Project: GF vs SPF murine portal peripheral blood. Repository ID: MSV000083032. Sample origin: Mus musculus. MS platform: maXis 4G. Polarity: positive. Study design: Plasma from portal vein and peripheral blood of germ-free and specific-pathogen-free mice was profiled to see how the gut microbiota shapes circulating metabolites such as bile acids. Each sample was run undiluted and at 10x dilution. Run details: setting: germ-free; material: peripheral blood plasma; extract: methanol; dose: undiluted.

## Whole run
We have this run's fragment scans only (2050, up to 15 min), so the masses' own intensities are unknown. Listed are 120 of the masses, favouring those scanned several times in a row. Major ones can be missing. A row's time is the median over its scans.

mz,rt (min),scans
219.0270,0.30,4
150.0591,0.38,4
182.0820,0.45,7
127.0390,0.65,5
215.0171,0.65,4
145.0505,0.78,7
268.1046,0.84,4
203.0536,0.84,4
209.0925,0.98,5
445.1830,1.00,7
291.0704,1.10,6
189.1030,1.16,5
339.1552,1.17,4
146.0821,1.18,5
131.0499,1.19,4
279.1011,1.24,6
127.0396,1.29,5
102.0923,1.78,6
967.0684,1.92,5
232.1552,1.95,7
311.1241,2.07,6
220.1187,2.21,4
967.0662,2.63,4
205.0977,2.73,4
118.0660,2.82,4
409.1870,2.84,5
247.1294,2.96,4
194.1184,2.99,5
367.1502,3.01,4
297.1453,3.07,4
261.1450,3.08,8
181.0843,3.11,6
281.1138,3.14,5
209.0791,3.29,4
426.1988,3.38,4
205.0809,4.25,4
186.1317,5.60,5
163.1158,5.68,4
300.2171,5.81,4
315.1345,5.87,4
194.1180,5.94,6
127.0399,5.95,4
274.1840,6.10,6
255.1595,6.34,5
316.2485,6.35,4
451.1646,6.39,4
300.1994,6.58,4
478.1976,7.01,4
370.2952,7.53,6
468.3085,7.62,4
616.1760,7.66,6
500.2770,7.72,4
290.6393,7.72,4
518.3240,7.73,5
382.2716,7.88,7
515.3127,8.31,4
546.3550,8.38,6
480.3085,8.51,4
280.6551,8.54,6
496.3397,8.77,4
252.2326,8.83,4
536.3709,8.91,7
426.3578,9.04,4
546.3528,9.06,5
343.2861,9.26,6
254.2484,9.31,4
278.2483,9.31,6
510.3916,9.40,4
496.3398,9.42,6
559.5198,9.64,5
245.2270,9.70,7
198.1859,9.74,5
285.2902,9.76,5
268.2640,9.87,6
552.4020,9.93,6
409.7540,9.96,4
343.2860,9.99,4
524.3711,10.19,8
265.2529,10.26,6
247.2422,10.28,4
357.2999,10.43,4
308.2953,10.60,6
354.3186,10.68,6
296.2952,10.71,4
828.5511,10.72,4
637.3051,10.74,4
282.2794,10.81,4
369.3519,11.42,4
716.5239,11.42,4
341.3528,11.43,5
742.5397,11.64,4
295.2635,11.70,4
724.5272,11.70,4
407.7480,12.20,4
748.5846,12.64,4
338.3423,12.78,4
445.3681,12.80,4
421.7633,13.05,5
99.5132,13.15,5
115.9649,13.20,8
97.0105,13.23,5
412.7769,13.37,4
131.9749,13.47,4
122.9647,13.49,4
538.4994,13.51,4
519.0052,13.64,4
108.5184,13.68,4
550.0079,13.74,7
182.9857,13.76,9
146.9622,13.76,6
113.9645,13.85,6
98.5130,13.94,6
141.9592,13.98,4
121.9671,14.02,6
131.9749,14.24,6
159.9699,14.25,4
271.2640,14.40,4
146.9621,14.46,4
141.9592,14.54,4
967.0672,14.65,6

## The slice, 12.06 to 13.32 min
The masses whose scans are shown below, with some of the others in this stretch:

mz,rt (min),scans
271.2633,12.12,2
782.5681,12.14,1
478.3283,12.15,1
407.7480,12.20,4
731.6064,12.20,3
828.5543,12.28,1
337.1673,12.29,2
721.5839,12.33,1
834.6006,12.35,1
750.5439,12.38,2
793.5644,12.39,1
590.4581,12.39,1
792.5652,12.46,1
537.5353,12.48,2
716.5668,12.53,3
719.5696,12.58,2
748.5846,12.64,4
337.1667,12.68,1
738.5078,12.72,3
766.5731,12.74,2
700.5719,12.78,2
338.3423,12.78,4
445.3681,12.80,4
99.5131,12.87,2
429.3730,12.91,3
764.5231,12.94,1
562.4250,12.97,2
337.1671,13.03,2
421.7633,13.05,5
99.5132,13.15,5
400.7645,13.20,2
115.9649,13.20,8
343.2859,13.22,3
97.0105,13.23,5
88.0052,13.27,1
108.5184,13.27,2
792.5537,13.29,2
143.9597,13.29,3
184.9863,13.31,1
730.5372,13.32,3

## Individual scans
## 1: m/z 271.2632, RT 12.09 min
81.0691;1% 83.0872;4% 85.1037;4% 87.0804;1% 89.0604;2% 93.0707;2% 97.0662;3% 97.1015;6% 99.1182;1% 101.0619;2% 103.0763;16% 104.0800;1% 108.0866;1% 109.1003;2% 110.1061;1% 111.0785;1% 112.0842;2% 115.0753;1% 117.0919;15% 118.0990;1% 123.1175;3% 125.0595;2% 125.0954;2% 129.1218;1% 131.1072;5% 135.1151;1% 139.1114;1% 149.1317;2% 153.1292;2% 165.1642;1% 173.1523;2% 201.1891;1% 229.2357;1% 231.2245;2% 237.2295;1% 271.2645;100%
Ion C17H35O2+, likely [M+H]+ of C17H34O2; structure open.
Peaks: m/z 87.0804 C5H11O+; m/z 93.0707 C7H9+; m/z 97.0662 C6H9O+; m/z 97.1015 C7H13+; m/z 99.1182 C7H15+; m/z 103.0763 C5H11O2+; m/z 115.0753 C6H11O2+; m/z 117.0919 C6H13O2+; m/z 123.1175 C9H15+; m/z 131.1072 C7H15O2+; m/z 271.2645 C17H35O2+ precursor

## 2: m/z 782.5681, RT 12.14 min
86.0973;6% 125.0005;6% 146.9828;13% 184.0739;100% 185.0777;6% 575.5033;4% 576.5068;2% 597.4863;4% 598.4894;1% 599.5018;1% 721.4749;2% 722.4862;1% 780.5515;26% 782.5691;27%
Best ion formula, uncertain: C44H81NO8P+.
Peaks: m/z 86.0973 C5H12N+; m/z 125.0005 C2H6O4P+; m/z 184.0739 C5H15NO4P+; m/z 597.4863 C32H70O7P+; m/z 782.5691 C44H81NO8P+ precursor

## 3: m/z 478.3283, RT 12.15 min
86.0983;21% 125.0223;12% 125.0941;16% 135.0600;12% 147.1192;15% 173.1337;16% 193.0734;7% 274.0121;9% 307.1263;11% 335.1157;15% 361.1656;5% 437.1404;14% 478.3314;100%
Best ion formula, uncertain: C24H49NO6P+. A better scan would help confirm this.

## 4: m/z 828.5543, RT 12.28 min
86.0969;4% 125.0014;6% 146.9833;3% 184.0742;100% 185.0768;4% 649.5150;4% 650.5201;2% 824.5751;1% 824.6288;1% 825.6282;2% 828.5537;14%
Likely the lipid PC 40:9 (C48H78NO8P, [M+H]+).
Peaks: m/z 125.0014 C2H6O4P+; m/z 184.0742 C5H15NO4P+; m/z 828.5537 C48H79NO8P+ precursor

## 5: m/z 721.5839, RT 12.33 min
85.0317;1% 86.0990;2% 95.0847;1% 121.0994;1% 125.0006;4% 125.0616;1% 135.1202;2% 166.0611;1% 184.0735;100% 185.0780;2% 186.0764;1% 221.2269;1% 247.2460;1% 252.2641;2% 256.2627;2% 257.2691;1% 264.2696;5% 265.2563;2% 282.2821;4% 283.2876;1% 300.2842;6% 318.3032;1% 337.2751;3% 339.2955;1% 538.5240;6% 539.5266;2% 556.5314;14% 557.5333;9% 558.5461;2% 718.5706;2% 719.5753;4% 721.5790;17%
Likely the lipid SM 34:0;O3 (C39H81N2O7P, [M+H]+).
Peaks: m/z 125.0006 C2H6O4P+; m/z 184.0735 C5H15NO4P+; m/z 264.2696 C18H34N+; m/z 538.5240 C34H68NO3+; m/z 556.5314 C34H70NO4+; m/z 557.5333 C38H69O2+

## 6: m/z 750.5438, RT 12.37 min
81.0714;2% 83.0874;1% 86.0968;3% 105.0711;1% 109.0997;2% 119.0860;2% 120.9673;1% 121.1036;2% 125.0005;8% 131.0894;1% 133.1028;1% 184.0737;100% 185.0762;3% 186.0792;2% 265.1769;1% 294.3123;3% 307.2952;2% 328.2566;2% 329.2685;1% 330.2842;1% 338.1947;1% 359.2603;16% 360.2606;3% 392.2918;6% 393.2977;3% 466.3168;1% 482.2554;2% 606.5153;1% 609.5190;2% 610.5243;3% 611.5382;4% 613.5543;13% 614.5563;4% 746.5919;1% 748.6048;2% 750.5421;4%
Best ion formula, uncertain: C43H77NO7P+.
Peaks: m/z 125.0005 C2H6O4P+; m/z 184.0737 C5H15NO4P+; m/z 359.2603 C23H35O3+; m/z 750.5421 C43H77NO7P+ precursor

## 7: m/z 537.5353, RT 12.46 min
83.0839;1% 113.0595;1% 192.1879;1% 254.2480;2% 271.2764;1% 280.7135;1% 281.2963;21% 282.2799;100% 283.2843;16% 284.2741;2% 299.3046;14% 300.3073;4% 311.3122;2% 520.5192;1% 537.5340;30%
[M+H]+ of C34H68N2O2; a weak lead is N-[2-(hexadecanoylamino)ethyl]hexadecanamide, CCCCCCCCCCCCCCCC(=O)NCCNC(=O)CCCCCCCCCCCCCCC or something close to it.
Peaks: m/z 281.2963 C18H37N2+; m/z 282.2799 C18H36NO+; m/z 537.5340 C34H69N2O2+ precursor

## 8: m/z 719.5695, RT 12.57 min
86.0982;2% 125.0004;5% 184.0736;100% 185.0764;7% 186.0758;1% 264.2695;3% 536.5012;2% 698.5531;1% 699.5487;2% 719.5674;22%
Ion C39H80N2O7P+, likely [M+H]+ of C39H79N2O7P; structure open.
Peaks: m/z 125.0004 C2H6O4P+; m/z 184.0736 C5H15NO4P+; m/z 719.5674 C39H80N2O7P+ precursor

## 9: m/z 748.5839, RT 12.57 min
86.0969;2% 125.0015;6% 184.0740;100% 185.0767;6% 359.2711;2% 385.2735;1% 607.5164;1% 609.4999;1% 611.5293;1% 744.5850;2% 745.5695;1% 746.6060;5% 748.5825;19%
Level 3: PC 33:0 | C41H82NO8P | [M+H]+. Only the total of carbons and double bonds is known.
Peaks: m/z 184.0740 C5H15NO4P+; m/z 748.5825 C41H83NO8P+ precursor

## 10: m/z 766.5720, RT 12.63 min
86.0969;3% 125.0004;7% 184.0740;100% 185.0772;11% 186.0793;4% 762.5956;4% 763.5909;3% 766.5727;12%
ether phosphatidylcholine; PC O-36:5; C44H80NO7P; [M+H]+.
Peaks: m/z 125.0004 C2H6O4P+; m/z 184.0740 C5H15NO4P+; m/z 766.5727 C44H81NO7P+ precursor

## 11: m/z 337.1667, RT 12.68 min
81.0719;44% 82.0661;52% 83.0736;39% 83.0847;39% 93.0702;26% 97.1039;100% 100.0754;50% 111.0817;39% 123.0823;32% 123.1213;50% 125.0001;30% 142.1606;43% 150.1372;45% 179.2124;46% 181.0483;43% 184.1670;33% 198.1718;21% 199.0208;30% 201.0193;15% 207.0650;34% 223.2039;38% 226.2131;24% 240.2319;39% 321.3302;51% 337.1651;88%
Low-mass fragments fit 111.0817 C7H11O+, 93.0702 C7H9+, 82.0661 C5H8N+.

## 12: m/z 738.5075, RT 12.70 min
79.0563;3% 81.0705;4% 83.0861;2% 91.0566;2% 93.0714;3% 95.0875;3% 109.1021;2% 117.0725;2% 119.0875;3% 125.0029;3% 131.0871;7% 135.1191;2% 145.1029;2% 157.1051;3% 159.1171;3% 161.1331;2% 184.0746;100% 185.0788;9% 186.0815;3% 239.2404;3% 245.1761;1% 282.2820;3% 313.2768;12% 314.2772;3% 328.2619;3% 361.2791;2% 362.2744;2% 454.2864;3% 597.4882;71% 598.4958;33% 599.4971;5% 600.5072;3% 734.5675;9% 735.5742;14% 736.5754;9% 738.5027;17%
The ion is C41H73NO8P+.

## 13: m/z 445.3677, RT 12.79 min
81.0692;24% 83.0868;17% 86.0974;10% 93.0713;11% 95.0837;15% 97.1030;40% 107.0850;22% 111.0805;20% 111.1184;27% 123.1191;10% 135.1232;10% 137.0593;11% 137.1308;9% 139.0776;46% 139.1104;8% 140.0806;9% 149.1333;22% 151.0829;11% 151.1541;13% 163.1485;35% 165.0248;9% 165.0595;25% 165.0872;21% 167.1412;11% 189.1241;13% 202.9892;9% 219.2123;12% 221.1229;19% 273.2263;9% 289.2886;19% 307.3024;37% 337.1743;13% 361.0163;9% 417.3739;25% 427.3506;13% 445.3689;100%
Precursor loses CO to 417.3739. Low-mass fragments fit 163.1485 C12H19+, 149.1333 C11H17+, 86.0974 C5H12N+. Possible markers: 86.0974 (leucine or isoleucine immonium).

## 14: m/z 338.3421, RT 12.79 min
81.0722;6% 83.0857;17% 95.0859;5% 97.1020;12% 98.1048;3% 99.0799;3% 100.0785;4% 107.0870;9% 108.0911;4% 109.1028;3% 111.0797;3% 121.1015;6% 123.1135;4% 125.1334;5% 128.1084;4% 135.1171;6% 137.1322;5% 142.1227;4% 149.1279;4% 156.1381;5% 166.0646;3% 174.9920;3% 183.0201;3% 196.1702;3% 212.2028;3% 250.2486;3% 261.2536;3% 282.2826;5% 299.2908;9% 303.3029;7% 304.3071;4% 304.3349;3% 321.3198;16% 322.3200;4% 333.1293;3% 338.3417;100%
A weak lead: FA 22:1 amide, C22H43NO, [M+H]+.

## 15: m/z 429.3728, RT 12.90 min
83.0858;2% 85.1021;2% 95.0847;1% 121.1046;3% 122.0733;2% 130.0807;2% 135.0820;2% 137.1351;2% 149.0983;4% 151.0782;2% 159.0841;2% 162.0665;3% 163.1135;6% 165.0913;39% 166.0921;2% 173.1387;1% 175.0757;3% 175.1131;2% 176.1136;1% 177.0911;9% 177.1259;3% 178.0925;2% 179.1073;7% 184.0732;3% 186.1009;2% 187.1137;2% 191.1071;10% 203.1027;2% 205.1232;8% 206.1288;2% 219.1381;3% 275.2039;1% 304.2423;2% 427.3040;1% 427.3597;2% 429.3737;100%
The ion is C29H49O2+.
Peaks: m/z 83.0858 C6H11+; m/z 85.1021 C6H13+; m/z 135.0820 C9H11O+; m/z 163.1135 C11H15O+; m/z 165.0913 C10H13O2+; m/z 175.0757 C11H11O2+; m/z 175.1131 C12H15O+; m/z 177.0911 C11H13O2+; m/z 179.1073 C11H15O2+; m/z 187.1137 C13H15O+; m/z 191.1071 C12H15O2+; m/z 205.1232 C13H17O2+; m/z 429.3737 C29H49O2+ precursor
Possible structures for C29H48O2 [M+H]+ (probability): Cc1c(C)c2c(c(C)c1O)CCC(C)(C=CCC(C)CCCC(C)CCCC(C)C)O2 (26%); other (74%)

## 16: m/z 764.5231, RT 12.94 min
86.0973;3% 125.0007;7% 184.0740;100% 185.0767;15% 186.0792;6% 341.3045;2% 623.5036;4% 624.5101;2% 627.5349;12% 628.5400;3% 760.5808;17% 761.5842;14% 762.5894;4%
The ion is C43H75NO8P+.
Peaks: m/z 125.0007 C2H6O4P+; m/z 184.0740 C5H15NO4P+

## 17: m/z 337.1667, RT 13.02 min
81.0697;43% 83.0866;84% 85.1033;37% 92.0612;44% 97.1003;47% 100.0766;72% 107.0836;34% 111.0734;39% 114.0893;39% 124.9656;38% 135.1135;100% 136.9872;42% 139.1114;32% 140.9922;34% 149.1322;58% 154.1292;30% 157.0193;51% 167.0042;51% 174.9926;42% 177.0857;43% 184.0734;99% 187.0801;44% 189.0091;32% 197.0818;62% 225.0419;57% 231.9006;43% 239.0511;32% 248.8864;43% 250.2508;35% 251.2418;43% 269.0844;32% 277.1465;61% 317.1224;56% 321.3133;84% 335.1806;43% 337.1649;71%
Precursor loses C2H4O2 to 277.1465. Low-mass fragments fit 135.1135 C5H15N2O2+, 100.0766 C5H10NO+, 83.0866 C6H11+, 81.0697 C6H9+.

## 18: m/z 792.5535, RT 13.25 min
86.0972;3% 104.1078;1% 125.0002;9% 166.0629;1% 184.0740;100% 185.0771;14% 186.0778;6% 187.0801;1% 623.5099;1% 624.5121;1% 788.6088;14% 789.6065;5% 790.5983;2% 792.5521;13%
The ion is C45H79NO8P+.
Peaks: m/z 125.0002 C2H6O4P+; m/z 184.0740 C5H15NO4P+; m/z 792.5521 C45H79NO8P+ precursor

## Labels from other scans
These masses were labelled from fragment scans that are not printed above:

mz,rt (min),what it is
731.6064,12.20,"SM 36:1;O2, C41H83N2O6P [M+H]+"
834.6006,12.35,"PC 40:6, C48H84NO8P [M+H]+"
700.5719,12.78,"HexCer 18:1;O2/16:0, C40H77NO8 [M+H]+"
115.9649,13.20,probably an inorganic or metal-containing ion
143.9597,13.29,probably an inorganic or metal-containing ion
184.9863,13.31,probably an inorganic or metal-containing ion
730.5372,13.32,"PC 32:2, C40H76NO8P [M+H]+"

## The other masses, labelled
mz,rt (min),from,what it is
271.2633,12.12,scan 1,probably C17H34O2 [M+H]+
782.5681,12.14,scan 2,tentatively C44H81NO8P+
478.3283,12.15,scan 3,tentatively C24H49NO6P+
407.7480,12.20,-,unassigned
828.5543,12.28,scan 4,"likely PC 40:9, C48H78NO8P [M+H]+"
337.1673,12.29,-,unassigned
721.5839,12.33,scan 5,"likely SM 34:0;O3, C39H81N2O7P [M+H]+"
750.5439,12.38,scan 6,tentatively C43H77NO7P+
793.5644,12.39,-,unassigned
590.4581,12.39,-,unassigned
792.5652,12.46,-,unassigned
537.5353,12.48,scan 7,"tentatively N-[2-(hexadecanoylamino)ethyl]hexadecanamide or an isomer, C34H68N2O2 [M+H]+, usually a lab contaminant"
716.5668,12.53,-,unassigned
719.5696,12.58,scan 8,probably C39H79N2O7P [M+H]+
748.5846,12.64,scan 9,"PC 33:0, C41H82NO8P [M+H]+"
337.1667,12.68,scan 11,unassigned
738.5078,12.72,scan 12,probably C41H73NO8P+
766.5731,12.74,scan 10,"PC O-36:5, C44H80NO7P [M+H]+"
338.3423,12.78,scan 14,"tentatively FA 22:1 amide, C22H43NO [M+H]+, usually a lab contaminant"
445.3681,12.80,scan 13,unassigned
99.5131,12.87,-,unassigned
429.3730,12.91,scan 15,C29H49O2+
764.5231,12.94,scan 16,C43H75NO8P+
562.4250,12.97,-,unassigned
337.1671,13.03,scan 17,unassigned
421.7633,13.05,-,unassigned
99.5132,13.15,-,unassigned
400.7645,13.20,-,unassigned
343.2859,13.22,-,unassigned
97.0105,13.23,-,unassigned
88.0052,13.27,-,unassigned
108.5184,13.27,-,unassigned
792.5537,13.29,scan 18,C45H79NO8P+